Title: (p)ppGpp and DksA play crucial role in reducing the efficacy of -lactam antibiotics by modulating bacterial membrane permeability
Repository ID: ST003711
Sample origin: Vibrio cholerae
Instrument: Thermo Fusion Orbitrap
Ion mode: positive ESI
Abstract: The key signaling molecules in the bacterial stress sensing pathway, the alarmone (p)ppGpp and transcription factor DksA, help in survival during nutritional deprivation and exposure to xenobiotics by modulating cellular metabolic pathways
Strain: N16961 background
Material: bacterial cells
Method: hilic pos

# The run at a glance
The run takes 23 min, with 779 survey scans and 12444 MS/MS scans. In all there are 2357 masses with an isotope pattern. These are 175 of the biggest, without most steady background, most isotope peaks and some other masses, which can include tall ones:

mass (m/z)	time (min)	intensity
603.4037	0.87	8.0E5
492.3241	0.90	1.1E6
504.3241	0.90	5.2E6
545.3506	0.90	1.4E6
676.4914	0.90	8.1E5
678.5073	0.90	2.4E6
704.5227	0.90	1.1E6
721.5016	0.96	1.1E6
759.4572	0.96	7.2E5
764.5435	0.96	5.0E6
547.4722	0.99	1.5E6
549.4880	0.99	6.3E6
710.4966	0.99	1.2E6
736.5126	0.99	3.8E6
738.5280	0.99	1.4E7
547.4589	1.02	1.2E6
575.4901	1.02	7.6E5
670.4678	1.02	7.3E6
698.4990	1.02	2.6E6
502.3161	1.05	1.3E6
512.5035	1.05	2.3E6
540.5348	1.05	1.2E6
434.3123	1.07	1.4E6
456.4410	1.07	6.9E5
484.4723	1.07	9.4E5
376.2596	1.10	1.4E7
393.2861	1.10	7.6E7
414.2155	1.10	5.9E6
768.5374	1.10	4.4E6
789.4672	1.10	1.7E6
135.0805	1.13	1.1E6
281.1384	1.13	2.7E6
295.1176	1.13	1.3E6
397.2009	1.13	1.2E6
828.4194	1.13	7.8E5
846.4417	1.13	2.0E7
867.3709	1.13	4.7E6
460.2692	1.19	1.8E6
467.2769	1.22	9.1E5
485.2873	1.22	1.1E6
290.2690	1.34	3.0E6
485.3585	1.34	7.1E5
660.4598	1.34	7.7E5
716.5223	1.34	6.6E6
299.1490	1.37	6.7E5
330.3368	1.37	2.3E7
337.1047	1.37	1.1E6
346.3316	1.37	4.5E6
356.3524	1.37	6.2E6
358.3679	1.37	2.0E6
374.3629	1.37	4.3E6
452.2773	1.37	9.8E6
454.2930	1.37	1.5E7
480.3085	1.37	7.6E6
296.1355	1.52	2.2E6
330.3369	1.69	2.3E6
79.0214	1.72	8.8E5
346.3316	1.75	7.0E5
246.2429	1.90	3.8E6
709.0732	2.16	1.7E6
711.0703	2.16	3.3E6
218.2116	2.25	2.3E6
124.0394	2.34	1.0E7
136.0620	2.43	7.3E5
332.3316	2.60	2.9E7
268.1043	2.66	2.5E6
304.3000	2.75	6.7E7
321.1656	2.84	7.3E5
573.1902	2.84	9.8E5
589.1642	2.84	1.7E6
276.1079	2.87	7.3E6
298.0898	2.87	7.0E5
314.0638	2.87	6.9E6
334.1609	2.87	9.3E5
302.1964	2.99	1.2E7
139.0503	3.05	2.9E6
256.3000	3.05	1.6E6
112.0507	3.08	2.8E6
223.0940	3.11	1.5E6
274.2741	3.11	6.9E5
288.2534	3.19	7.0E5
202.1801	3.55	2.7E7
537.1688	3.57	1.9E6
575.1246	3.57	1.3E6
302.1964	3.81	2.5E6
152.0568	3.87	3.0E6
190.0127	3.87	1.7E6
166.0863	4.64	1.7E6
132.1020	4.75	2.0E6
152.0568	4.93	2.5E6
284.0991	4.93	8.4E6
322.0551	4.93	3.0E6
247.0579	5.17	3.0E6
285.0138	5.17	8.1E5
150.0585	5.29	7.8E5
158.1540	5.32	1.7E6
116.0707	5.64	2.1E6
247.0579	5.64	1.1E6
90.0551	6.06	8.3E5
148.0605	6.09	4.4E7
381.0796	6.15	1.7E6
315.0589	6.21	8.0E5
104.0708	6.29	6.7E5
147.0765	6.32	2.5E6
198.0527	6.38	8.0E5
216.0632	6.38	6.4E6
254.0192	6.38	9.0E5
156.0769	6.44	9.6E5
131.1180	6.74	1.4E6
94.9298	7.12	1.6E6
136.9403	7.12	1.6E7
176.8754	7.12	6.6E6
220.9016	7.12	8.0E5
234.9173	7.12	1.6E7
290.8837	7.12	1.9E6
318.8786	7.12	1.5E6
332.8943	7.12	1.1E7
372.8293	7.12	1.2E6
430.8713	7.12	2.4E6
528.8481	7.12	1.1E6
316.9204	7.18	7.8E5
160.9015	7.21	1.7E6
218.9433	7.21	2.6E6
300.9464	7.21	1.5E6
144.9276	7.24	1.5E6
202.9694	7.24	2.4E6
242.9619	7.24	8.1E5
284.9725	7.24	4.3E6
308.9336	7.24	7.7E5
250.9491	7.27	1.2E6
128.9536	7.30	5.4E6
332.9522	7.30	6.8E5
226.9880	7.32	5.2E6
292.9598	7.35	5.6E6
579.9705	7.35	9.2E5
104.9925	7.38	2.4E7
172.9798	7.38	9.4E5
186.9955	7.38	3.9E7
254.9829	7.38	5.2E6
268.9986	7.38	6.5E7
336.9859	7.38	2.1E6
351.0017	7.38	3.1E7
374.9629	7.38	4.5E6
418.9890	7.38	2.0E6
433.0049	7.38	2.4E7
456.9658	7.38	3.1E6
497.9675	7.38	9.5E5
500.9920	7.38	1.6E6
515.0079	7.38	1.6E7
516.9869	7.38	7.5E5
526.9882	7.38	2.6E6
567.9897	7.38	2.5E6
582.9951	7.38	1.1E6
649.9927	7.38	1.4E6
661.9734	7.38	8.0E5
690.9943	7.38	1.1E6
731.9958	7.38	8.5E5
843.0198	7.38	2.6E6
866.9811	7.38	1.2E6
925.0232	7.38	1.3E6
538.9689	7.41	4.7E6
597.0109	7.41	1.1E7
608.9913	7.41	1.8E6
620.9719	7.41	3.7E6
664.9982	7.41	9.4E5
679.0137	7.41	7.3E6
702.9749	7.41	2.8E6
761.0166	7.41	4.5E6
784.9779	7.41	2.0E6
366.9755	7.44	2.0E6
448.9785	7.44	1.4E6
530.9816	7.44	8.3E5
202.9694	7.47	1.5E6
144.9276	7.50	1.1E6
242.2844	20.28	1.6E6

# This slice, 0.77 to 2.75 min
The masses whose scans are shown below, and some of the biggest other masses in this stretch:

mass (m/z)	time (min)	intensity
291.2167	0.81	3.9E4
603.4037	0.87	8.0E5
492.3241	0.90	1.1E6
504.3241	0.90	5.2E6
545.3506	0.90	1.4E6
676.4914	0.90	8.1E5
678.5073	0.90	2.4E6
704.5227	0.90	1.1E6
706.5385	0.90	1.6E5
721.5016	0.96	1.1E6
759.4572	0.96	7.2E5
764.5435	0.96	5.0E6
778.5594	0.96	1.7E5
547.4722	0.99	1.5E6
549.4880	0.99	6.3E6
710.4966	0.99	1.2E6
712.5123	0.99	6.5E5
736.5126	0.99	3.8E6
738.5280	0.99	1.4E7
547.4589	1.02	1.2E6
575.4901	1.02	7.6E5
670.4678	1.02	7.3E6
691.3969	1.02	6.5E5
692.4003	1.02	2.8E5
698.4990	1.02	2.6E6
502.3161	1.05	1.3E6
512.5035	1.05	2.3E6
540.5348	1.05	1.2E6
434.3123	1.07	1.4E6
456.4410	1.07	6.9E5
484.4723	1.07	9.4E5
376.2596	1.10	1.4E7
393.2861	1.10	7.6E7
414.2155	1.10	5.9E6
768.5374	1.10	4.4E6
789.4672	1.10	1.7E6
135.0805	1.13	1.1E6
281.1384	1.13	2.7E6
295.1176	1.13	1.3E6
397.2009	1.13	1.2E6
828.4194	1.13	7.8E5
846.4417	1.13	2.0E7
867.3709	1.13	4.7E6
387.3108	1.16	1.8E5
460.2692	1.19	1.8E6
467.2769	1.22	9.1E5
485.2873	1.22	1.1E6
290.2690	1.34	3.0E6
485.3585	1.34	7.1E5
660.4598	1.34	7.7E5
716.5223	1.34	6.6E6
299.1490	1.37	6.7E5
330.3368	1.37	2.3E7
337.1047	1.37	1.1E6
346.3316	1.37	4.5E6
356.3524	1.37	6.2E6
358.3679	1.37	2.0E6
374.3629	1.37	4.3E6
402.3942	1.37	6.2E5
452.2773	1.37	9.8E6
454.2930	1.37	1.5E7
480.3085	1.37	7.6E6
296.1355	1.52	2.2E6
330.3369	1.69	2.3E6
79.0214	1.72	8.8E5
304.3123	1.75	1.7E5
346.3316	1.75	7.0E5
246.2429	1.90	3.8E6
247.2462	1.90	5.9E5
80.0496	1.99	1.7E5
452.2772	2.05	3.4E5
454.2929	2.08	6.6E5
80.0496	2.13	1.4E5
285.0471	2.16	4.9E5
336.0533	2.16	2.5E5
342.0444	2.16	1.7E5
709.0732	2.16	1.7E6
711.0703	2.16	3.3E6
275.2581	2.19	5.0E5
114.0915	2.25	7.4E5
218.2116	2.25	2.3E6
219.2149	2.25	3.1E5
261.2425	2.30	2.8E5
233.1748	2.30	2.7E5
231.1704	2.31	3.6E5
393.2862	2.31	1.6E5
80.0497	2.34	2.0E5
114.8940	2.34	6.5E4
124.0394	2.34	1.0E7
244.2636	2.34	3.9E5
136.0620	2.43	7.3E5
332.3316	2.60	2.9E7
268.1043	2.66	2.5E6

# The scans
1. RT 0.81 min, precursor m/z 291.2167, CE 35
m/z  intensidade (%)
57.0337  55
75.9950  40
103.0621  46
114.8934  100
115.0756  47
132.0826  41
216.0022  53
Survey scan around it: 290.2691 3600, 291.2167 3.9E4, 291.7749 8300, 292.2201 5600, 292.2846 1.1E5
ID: Best ion formula, uncertain: C15H31O5+. Some main peaks are unassigned, so the spectrum may be mixed.

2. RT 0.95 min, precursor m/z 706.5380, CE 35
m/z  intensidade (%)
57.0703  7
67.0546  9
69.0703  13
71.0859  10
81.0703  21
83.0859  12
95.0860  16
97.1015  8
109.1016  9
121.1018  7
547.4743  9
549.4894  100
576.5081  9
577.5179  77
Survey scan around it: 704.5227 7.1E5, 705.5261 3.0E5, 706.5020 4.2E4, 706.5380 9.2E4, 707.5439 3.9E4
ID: Tentative formulas, best first: C40H72N3O7+, score 0.17.

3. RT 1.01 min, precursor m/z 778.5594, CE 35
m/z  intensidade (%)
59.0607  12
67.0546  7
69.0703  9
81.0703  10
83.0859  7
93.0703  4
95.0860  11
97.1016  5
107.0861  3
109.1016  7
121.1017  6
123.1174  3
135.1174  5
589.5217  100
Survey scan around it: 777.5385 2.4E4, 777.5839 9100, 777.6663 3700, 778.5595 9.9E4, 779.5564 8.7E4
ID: Lipid: PG 35:2 (C41H77O10P, [M+NH4]+).
Peaks: 589.5217: C38H69O4+ | 135.1174: C10H15+ | 121.1017: C9H13+ | 109.1016: C8H13+ | 97.1016: C7H13+ | 95.0860: C7H11+ | 93.0703: C7H9+ | 83.0859: C6H11+ | 81.0703: C6H9+ | 69.0703: C5H9+ | 67.0546: C5H7+

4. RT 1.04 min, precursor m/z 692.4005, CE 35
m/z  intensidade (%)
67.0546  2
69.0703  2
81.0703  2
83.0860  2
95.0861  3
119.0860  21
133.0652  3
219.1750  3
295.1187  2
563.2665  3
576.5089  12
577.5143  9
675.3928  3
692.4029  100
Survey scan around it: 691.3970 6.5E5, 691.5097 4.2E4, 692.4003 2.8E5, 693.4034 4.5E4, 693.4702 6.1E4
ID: Unassigned.

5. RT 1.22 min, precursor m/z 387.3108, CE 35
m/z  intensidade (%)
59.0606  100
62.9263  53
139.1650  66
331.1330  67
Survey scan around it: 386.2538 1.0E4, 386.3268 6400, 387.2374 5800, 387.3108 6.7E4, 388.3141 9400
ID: Best ion formula, uncertain: C22H43O5+. A better scan would help confirm this. Some main peaks are unassigned, so the spectrum may be mixed.

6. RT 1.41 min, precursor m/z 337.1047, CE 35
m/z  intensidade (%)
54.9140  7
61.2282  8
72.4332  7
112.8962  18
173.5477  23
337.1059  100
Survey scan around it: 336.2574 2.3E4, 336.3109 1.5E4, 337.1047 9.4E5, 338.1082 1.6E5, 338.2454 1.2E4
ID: Ion formula C15H22KO6+; adduct and structure open. Another ion of the same compound would help confirm this.

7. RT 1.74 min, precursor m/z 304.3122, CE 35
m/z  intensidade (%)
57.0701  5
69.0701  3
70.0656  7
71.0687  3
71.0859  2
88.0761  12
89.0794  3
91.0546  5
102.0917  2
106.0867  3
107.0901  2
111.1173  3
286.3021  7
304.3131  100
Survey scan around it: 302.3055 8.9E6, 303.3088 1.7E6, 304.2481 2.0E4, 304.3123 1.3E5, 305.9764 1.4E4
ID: Losses from the precursor: H2O to 286.3021.

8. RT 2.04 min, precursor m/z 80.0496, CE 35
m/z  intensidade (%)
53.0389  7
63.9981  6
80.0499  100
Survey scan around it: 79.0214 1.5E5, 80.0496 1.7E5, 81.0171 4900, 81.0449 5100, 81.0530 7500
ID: Best ion formula, uncertain: C5H6N+.
Peaks: 80.0499: C5H6N+ (precursor) | 53.0389: C4H5+ (HCN lost)

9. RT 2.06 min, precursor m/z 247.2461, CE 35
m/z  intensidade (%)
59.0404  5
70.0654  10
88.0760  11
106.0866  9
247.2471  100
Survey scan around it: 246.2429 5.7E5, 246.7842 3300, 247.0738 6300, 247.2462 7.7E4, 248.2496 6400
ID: Best ion formula, uncertain: C14H32NO2+. What was isolated is the M+1 isotope of that ion.

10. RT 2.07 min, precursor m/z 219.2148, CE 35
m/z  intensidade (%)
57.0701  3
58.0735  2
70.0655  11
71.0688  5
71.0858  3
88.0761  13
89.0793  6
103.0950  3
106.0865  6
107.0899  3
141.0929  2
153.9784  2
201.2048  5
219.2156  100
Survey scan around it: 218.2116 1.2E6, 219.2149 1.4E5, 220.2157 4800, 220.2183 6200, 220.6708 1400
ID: [M+H]+ of C12H27NO2; best candidate, uncertain: 2-[2-hydroxyethyl(octyl)amino]ethanol, CCCCCCCCN(CCO)CCO. Likely class: Organonitrogen compounds. What was isolated is the M+1 isotope of that ion.

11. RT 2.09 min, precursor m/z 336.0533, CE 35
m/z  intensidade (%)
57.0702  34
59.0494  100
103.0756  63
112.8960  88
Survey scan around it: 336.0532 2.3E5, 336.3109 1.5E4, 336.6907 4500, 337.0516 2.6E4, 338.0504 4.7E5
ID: [M+K]+ of C11H15N5O3S; best candidate, uncertain: 5'-methylthioadenosine, CSCC1OC(n2cnc3c(N)ncnc32)C(O)C1O. Another ion of the same compound would help confirm this.
Peaks: 103.0756: C5H11O2+ | 59.0494: C3H7O+ | 57.0702: C4H9+

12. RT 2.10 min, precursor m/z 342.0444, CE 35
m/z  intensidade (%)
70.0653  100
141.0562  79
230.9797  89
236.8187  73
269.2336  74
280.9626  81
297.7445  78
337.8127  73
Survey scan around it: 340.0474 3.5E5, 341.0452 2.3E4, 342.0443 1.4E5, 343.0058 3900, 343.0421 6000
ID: Likely inorganic or metal-containing ion.

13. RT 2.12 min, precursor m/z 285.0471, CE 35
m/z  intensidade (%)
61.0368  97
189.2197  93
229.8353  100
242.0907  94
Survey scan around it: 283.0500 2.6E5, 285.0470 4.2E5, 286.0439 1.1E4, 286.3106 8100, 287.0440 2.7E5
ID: Best ion formula, uncertain: C10H13N4O2S2+. A better scan would help confirm this. Some main peaks are unassigned, so the spectrum may be mixed.

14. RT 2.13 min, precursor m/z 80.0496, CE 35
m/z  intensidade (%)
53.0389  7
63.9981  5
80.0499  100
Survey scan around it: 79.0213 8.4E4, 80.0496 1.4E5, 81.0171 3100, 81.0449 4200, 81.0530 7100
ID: Best ion formula, uncertain: C5H6N+. May be an in-source fragment.
Peaks: 80.0499: C5H6N+ (precursor) | 53.0389: C4H5+ (HCN lost)

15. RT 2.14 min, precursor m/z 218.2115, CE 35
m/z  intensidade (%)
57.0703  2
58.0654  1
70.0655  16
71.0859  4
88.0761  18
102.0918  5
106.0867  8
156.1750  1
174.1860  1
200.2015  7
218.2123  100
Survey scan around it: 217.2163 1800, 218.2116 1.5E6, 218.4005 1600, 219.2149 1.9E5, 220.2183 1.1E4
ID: [M+H]+ of C12H27NO2; best candidate, uncertain: 2-[2-hydroxyethyl(octyl)amino]ethanol, CCCCCCCCN(CCO)CCO. Likely class: Organonitrogen compounds.
Peaks: 218.2123: C12H28NO2+ (precursor) | 200.2015: C12H26NO+ (H2O lost) | 174.1860: C10H24NO+ (C2H4O lost) | 106.0867: C4H12NO2+ | 102.0918: C5H12NO+ | 88.0761: C4H10NO+ | 71.0859: C5H11+ | 70.0655: C4H8N+ | 57.0703: C4H9+
Chance of each structure: 2-[2-hydroxyethyl(octyl)amino]ethanol, CCCCCCCCN(CCO)CCO as [M+H]+: 0.60 | Dodecanoic acid, CCCCCCCCCCCC(=O)O as [M+NH4]+: 0.07 | something else: 0.33

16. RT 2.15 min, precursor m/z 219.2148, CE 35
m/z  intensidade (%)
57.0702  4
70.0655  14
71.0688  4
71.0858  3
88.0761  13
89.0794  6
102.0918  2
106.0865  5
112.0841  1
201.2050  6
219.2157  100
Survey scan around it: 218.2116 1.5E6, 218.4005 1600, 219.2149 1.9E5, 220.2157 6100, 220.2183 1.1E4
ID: [M+H]+ of C12H27NO2; best candidate, uncertain: 2-[2-hydroxyethyl(octyl)amino]ethanol, CCCCCCCCN(CCO)CCO. Likely class: Organonitrogen compounds. What was isolated is the M+1 isotope of that ion.

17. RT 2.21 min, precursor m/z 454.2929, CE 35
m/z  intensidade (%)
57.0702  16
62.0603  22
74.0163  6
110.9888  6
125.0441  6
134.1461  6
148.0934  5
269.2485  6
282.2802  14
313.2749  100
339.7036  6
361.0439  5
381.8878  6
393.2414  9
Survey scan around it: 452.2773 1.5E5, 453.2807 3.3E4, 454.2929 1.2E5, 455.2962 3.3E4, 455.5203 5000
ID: lysophosphatidylethanolamine; LPE 16:0; C21H44NO7P; [M+H]+. Branching and the place of the chain on the backbone are not determined.
Peaks: 393.2414: C19H38O6P+ (C2H7NO lost) | 313.2749: C19H37O3+ | 282.2802: C18H36NO+ | 269.2485: C17H33O2+ | 62.0603: C2H8NO+ | 57.0702: C4H9+

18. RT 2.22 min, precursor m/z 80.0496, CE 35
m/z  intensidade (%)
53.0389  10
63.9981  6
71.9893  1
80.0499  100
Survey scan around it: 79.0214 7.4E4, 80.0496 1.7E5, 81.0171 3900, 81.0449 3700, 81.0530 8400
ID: Ion formula C5H6N+; adduct and structure open. May be an in-source fragment.
Peaks: 80.0499: C5H6N+ (precursor) | 53.0389: C4H5+ (HCN lost)

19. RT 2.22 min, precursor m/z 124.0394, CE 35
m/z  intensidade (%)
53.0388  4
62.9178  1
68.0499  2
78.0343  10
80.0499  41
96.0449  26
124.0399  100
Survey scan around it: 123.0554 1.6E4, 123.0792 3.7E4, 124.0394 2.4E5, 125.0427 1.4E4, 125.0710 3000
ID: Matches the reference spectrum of nicotinic acid. Formula C6H5NO2, ion [M+H]+, structure O=C(O)c1cccnc1. Ambiguous: Isonicotinic acid (O=C(O)c1ccncc1) fits too. Class: Organoheterocyclic compounds / Pyridines and derivatives.
Peaks: 124.0399: C6H6NO2+ (precursor) | 96.0449: C5H6NO+ (CO lost) | 80.0499: C5H6N+ (CO2 lost) | 78.0343: C5H4N+ (CH2O2 lost) | 68.0499: C4H6N+ (C2O2 lost) | 53.0388: C4H5+ (C2HNO2 lost)

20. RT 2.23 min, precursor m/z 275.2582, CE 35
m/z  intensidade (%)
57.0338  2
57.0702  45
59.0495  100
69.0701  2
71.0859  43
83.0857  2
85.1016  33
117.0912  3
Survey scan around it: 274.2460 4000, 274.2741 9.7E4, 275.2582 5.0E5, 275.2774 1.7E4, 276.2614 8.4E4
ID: Ion C16H35O3+, likely [M+H]+ of C16H34O3; structure open.
Peaks: 85.1016: C6H13+ | 71.0859: C5H11+ | 59.0495: C3H7O+ | 57.0702: C4H9+
Chance of each structure for C16H34O3 [M+H]+: 1-(1-decoxypropan-2-yloxy)propan-2-ol, CCCCCCCCCCOCC(C)OCC(C)O: 0.11 | CC(C)CCCC(C)CCOCC(C)OCC(C)O (in silico): 0.08 | something else: 0.81

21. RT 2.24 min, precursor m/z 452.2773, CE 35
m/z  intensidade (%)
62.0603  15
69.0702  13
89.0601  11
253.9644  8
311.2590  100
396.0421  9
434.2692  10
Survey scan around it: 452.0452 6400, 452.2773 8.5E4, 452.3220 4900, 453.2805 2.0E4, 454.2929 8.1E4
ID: LPE 16:1, C21H42NO7P, [M+H]+; lysophosphatidylethanolamine by its class-specific fragments. The chain is known only by its carbons and double bonds.
Peaks: 434.2692: C21H41NO6P+ (H2O lost) | 311.2590: C19H35O3+ | 89.0601: C4H9O2+ | 69.0702: C5H9+ | 62.0603: C2H8NO+

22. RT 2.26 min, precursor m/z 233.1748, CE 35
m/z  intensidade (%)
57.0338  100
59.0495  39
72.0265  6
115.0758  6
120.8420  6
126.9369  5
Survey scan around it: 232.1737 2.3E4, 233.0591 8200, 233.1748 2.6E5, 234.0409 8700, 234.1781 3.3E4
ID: Ion formula C12H25O4+; adduct and structure open.
Peaks: 115.0758: C6H11O2+ | 59.0495: C3H7O+ | 57.0338: C3H5O+
Chance of each structure: C=CCOCC(C)OCC(C)OCC(C)O as [M+H]+: 0.05 | Tetrapropylene glycol, CC(O)COC(C)COC(C)COC(C)CO as [M+H-H2O]+: 0.05 | something else: 0.90

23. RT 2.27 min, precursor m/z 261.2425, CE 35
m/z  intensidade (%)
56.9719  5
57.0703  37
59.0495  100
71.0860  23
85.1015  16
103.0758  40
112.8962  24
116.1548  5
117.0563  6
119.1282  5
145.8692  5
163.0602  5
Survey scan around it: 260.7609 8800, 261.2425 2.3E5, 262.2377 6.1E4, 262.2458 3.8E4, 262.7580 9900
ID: Ion C15H33O3+, likely [M+H]+ of C15H32O3; structure open. Likely class: Organooxygen compounds.
Peaks: 103.0758: C5H11O2+ | 85.1015: C6H13+ | 71.0860: C5H11+ | 59.0495: C3H7O+ | 57.0703: C4H9+
Chance of each structure for C15H32O3 [M+H]+: 1-[2-(2-methoxyethoxy)ethoxy]decane, CCCCCCCCCCOCCOCCOC: 0.45 | something else: 0.55

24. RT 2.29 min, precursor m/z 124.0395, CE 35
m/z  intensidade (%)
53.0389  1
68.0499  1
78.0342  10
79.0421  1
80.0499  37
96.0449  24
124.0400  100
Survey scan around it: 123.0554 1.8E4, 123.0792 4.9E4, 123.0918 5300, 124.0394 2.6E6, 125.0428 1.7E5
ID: [M+H]+, C6H5NO2, O=C(O)c1cccnc1, nicotinic acid [level 2] Alternative with the same formula: Isonicotinic acid (O=C(O)c1ccncc1). Class: Organoheterocyclic compounds / Pyridines and derivatives.
Peaks: 124.0400: C6H6NO2+ (precursor) | 96.0449: C5H6NO+ (CO lost) | 80.0499: C5H6N+ (CO2 lost) | 78.0342: C5H4N+ (CH2O2 lost) | 68.0499: C4H6N+ (C2O2 lost) | 53.0389: C4H5+ (C2HNO2 lost)

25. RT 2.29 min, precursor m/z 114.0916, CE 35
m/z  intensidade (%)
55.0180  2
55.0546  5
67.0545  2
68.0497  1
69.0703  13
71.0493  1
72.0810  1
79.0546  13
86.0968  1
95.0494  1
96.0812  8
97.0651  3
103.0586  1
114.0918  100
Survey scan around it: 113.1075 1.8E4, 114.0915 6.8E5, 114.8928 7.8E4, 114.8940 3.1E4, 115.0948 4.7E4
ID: Ion formula C6H12NO+; adduct and structure open. May be an in-source fragment.
Peaks: 114.0918: C6H12NO+ (precursor) | 97.0651: C6H9O+ (NH3 lost) | 96.0812: C6H10N+ (H2O lost) | 86.0968: C5H12N+ (CO lost) | 79.0546: C6H7+ (H2O + NH3 lost) | 72.0810: C4H10N+ (C2H2O lost) | 71.0493: C4H7O+ (C2H5N lost) | 69.0703: C5H9+ (CH3NO lost) | 68.0497: C4H6N+ (C2H6O lost) | 67.0545: C5H7+ (CH5NO lost) | 55.0546: C4H7+ (C2H5NO lost) | 55.0180: C3H3O+ (C3H9N lost)

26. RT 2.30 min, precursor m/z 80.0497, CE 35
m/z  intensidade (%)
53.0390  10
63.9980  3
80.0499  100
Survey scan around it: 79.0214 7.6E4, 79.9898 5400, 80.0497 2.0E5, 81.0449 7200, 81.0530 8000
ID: Ion formula C5H6N+; adduct and structure open. May be an in-source fragment.
Peaks: 80.0499: C5H6N+ (precursor) | 53.0390: C4H5+ (HCN lost)

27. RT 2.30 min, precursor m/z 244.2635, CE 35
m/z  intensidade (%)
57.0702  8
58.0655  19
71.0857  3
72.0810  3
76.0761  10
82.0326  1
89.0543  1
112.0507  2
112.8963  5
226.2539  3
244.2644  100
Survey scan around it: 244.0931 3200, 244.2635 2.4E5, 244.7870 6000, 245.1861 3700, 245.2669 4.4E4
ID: Ion C15H34NO+, likely [M+H]+ of C15H33NO; structure open.
Peaks: 244.2644: C15H34NO+ (precursor) | 226.2539: C15H32N+ (H2O lost) | 76.0761: C3H10NO+ | 72.0810: C4H10N+ | 71.0857: C5H11+ | 58.0655: C3H8N+ | 57.0702: C4H9+
Chance of each structure for C15H33NO [M+H]+: 2-[dodecyl(methyl)amino]ethanol, CCCCCCCCCCCCN(C)CCO: 0.10 | laurixamine, CCCCCCCCCCCCOCCCN: 0.09 | something else: 0.81

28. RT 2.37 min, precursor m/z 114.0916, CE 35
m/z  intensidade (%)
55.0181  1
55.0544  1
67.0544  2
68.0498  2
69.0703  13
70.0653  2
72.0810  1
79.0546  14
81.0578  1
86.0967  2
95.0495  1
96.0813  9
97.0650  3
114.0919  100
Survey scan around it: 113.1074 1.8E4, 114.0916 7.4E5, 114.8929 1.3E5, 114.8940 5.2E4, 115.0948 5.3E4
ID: Ion formula C6H12NO+; adduct and structure open.
Peaks: 114.0919: C6H12NO+ (precursor) | 97.0650: C6H9O+ (NH3 lost) | 96.0813: C6H10N+ (H2O lost) | 86.0967: C5H12N+ (CO lost) | 79.0546: C6H7+ (H2O + NH3 lost) | 72.0810: C4H10N+ (C2H2O lost) | 70.0653: C4H8N+ (C2H4O lost) | 69.0703: C5H9+ (CH3NO lost) | 68.0498: C4H6N+ (C2H6O lost) | 67.0544: C5H7+ (CH5NO lost) | 55.0544: C4H7+ (C2H5NO lost) | 55.0181: C3H3O+ (C3H9N lost)

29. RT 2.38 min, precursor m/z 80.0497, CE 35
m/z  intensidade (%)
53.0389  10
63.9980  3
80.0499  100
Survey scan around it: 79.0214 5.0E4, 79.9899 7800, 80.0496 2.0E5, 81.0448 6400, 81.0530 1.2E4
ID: Ion formula C5H6N+; adduct and structure open. May be an in-source fragment.
Peaks: 80.0499: C5H6N+ (precursor) | 53.0389: C4H5+ (HCN lost)

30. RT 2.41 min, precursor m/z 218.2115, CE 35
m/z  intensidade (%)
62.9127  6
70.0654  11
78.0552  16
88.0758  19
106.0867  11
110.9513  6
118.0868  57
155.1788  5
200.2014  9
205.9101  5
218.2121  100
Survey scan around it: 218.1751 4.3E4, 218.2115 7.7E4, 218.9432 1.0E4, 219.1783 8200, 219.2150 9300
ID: Ion formula C12H28NO2+; adduct and structure open.
Peaks: 218.2121: C12H28NO2+ (precursor) | 200.2014: C12H26NO+ (H2O lost) | 118.0868: C5H12NO2+ | 106.0867: C4H12NO2+ | 88.0758: C4H10NO+ | 78.0552: C2H8NO2+ | 70.0654: C4H8N+

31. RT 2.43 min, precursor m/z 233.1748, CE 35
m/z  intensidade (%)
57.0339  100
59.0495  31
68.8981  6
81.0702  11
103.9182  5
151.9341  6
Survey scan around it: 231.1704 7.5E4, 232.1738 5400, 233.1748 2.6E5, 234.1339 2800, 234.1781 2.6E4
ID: Ion formula C12H25O4+; adduct and structure open.
Peaks: 81.0702: C6H9+ | 59.0495: C3H7O+ | 57.0339: C3H5O+
Chance of each structure: C=CCOCC(C)OCC(C)OCC(C)O as [M+H]+: 0.05 | Tetrapropylene glycol, CC(O)COC(C)COC(C)COC(C)CO as [M+H-H2O]+: 0.05 | something else: 0.90

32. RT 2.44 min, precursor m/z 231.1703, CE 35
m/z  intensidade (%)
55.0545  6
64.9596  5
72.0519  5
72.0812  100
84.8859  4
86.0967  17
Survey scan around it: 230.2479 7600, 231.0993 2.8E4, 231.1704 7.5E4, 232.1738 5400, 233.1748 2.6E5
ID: Ion C11H23N2O3+, likely [M+H]+ of C11H22N2O3; structure open. Likely class: Carboxylic acids and derivatives.
Peaks: 86.0967: C5H12N+ | 72.0812: C4H10N+ | 55.0545: C4H7+
Chance of each structure for C11H22N2O3 [M+H]+: Valylleucine, CC(C)CC(NC(=O)C(N)C(C)C)C(=O)O: 0.08 | ValylIsoleucine, CCC(C)C(NC(=O)C(N)C(C)C)C(=O)O: 0.05 | something else: 0.87

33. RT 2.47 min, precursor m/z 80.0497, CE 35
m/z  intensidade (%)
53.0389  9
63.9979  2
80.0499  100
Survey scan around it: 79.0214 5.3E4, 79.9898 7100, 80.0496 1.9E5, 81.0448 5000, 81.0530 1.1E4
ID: Ion formula C5H6N+; adduct and structure open. May be an in-source fragment.
Peaks: 80.0499: C5H6N+ (precursor) | 53.0389: C4H5+ (HCN lost)

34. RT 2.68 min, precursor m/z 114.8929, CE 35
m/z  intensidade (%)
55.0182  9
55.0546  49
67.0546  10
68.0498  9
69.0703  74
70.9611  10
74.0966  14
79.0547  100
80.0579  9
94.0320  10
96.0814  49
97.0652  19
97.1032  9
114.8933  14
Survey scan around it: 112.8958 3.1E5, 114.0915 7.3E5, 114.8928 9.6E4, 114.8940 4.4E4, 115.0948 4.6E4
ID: No annotation. The spectrum may be mixed.

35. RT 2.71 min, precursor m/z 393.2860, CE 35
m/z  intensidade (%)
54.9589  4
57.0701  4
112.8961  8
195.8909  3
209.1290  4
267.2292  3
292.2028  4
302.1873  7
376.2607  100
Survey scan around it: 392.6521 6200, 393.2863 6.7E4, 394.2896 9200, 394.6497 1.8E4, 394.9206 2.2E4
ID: [M+NH4]+ of C21H33N3O3; a weak lead is CC(C)(C)C(=O)Nc1cc(NC(=O)C(C)(C)C)cc(NC(=O)C(C)(C)C)c1 or something close to it. Likely class: Benzene and substituted derivatives.
Peaks: 376.2607: C21H34N3O3+ (NH3 lost) | 292.2028: C16H26N3O2+
Chance of each structure for C21H33N3O3 [M+NH4]+: CC(C)(C)C(=O)Nc1cc(NC(=O)C(C)(C)C)cc(NC(=O)C(C)(C)C)c1: 0.36 | something else: 0.64

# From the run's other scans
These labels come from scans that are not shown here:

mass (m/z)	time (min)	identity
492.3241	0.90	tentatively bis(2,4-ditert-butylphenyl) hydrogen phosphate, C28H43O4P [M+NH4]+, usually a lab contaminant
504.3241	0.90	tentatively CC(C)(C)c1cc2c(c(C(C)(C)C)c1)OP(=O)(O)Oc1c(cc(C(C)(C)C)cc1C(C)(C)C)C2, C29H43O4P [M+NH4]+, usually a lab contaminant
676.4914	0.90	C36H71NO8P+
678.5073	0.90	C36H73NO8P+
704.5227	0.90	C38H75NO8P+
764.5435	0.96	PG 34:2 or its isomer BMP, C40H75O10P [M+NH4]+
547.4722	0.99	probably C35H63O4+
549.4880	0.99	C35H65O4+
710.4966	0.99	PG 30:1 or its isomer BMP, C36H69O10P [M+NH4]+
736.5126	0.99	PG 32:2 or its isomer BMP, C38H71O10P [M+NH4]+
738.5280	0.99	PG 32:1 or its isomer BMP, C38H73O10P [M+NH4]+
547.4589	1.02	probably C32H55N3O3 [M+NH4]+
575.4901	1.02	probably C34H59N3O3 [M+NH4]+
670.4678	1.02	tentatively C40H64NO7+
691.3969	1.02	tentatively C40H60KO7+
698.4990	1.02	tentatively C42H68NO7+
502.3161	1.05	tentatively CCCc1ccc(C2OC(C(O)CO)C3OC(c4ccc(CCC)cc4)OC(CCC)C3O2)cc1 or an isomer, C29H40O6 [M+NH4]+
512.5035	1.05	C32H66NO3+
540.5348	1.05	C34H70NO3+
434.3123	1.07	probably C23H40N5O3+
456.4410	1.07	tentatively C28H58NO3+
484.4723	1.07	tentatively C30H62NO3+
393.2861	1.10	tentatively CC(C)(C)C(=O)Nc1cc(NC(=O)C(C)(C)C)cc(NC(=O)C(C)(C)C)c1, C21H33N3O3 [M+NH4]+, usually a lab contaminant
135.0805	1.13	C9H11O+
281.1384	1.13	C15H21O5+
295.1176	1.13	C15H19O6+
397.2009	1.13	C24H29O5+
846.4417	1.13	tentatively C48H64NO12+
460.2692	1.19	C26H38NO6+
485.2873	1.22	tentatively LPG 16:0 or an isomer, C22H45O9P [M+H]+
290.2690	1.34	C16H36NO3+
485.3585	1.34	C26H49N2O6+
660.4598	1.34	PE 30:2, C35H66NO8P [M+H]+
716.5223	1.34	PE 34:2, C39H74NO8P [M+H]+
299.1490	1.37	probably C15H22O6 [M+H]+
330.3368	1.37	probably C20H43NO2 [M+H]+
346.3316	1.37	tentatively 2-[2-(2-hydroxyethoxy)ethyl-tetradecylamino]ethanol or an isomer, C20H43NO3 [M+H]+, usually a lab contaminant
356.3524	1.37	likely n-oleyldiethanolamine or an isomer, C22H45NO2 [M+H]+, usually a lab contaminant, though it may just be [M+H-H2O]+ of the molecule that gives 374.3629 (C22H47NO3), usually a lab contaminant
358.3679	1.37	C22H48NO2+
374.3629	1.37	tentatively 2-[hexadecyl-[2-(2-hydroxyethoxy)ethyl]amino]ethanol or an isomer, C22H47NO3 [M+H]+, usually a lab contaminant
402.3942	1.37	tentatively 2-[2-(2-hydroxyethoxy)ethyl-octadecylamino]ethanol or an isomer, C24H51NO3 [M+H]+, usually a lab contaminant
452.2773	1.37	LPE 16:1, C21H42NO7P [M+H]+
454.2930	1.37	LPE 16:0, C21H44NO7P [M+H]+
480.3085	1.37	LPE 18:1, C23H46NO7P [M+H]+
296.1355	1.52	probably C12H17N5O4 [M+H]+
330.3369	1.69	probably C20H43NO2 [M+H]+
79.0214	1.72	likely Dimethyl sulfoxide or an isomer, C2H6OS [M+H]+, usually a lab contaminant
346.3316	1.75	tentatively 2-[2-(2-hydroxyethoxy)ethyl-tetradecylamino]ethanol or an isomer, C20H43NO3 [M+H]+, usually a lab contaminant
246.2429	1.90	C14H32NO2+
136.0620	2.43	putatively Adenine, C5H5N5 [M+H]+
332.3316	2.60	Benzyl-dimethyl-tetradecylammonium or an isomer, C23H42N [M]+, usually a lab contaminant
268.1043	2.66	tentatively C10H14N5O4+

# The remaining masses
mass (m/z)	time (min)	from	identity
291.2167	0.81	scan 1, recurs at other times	tentatively C15H31O5+ (the spectrum may be mixed) (perhaps background, or a peak's tail)
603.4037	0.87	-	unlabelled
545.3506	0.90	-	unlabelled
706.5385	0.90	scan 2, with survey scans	probably an isotope peak of 704.5227
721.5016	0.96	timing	probably [M+H]+ of the molecule that gives 738.5280 (PG 32:1 or its isomer BMP)
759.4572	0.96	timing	probably [M+K]+ of the molecule that gives 738.5280 (PG 32:1 or its isomer BMP)
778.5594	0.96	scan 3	PG 35:2 or its isomer BMP, C41H77O10P [M+NH4]+
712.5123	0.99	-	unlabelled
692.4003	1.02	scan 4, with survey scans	probably an isotope peak of 691.3969
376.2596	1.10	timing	probably [M+H]+ of the molecule that gives 393.2861 (C21H33N3O3), usually a lab contaminant
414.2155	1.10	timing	probably [M+K]+ of the molecule that gives 393.2861 (C21H33N3O3), usually a lab contaminant
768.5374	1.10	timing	probably [2M+NH4]+ of the molecule that gives 393.2861 (C21H33N3O3), usually a lab contaminant
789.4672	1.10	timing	probably [2M+K]+ of the molecule that gives 393.2861 (C21H33N3O3), usually a lab contaminant
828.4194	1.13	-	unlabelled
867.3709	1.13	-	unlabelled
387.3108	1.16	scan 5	tentatively C22H43O5+ (the spectrum may be mixed)
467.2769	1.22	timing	probably [M+H-H2O]+ of the molecule that gives 485.2873 (tentatively LPG 16:0 or an isomer)
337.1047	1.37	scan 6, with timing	probably [M+K]+ of the molecule that gives 299.1490 (C15H22O6)
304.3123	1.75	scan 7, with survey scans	probably an isotope peak of 302.3055
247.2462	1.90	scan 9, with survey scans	probably an isotope peak of 246.2429
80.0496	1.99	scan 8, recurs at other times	tentatively C5H6N+ (perhaps background, or a peak's tail)
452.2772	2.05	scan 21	LPE 16:1, C21H42NO7P [M+H]+
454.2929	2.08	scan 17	LPE 16:0, C21H44NO7P [M+H]+
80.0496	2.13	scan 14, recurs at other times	tentatively C5H6N+ (perhaps background, or a peak's tail)
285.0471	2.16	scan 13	tentatively C10H13N4O2S2+ (the spectrum may be mixed)
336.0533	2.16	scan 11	tentatively 5'-methylthioadenosine, C11H15N5O3S [M+K]+
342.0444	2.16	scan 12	probably an inorganic or metal-containing ion
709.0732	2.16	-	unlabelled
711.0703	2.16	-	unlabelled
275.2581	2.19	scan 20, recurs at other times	probably C16H34O3 [M+H]+ (perhaps background, or a peak's tail)
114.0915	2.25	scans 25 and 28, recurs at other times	C6H12NO+ (perhaps background, or a peak's tail)
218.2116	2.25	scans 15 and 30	tentatively 2-[2-hydroxyethyl(octyl)amino]ethanol, C12H27NO2 [M+H]+, usually a lab contaminant
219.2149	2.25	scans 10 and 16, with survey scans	probably an isotope peak of 218.2116
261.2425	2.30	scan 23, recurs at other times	probably C15H32O3 [M+H]+ (perhaps background, or a peak's tail)
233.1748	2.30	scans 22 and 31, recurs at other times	C12H25O4+ (perhaps background, or a peak's tail)
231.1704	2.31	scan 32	probably C11H22N2O3 [M+H]+
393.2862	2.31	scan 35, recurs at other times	tentatively CC(C)(C)C(=O)Nc1cc(NC(=O)C(C)(C)C)cc(NC(=O)C(C)(C)C)c1 or an isomer, C21H33N3O3 [M+NH4]+, usually a lab contaminant (perhaps background, or a peak's tail)
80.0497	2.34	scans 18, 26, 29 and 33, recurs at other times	C5H6N+ (perhaps background, or a peak's tail)
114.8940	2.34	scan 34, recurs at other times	unlabelled (perhaps background, or a peak's tail)
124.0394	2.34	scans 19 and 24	putatively nicotinic acid or an isomer, C6H5NO2 [M+H]+
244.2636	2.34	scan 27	probably C15H33NO [M+H]+

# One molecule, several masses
- At 0.99 min, 3 masses probably come from one molecule, PG 32:1 or its isomer BMP (C38H73O10P): 738.5280 [M+NH4]+, 721.5016 [M+H]+ and 759.4572 [M+K]+.
- At 1.10 min, 5 masses probably come from one molecule, tentatively CC(C)(C)C(=O)Nc1cc(NC(=O)C(C)(C)C)cc(NC(=O)C(C)(C)C)c1 (C21H33N3O3), usually a lab contaminant: 393.2861 [M+NH4]+, 376.2596 [M+H]+, 414.2155 [M+K]+, 768.5374 [2M+NH4]+ and 789.4672 [2M+K]+.
- At 1.22 min, 2 masses probably come from one molecule, tentatively LPG 16:0 or an isomer (C22H45O9P): 485.2873 [M+H]+ and 467.2769 [M+H-H2O]+.
- At 1.37 min, 2 masses probably come from one molecule, C15H22O6: 299.1490 [M+H]+ and 337.1047 [M+K]+.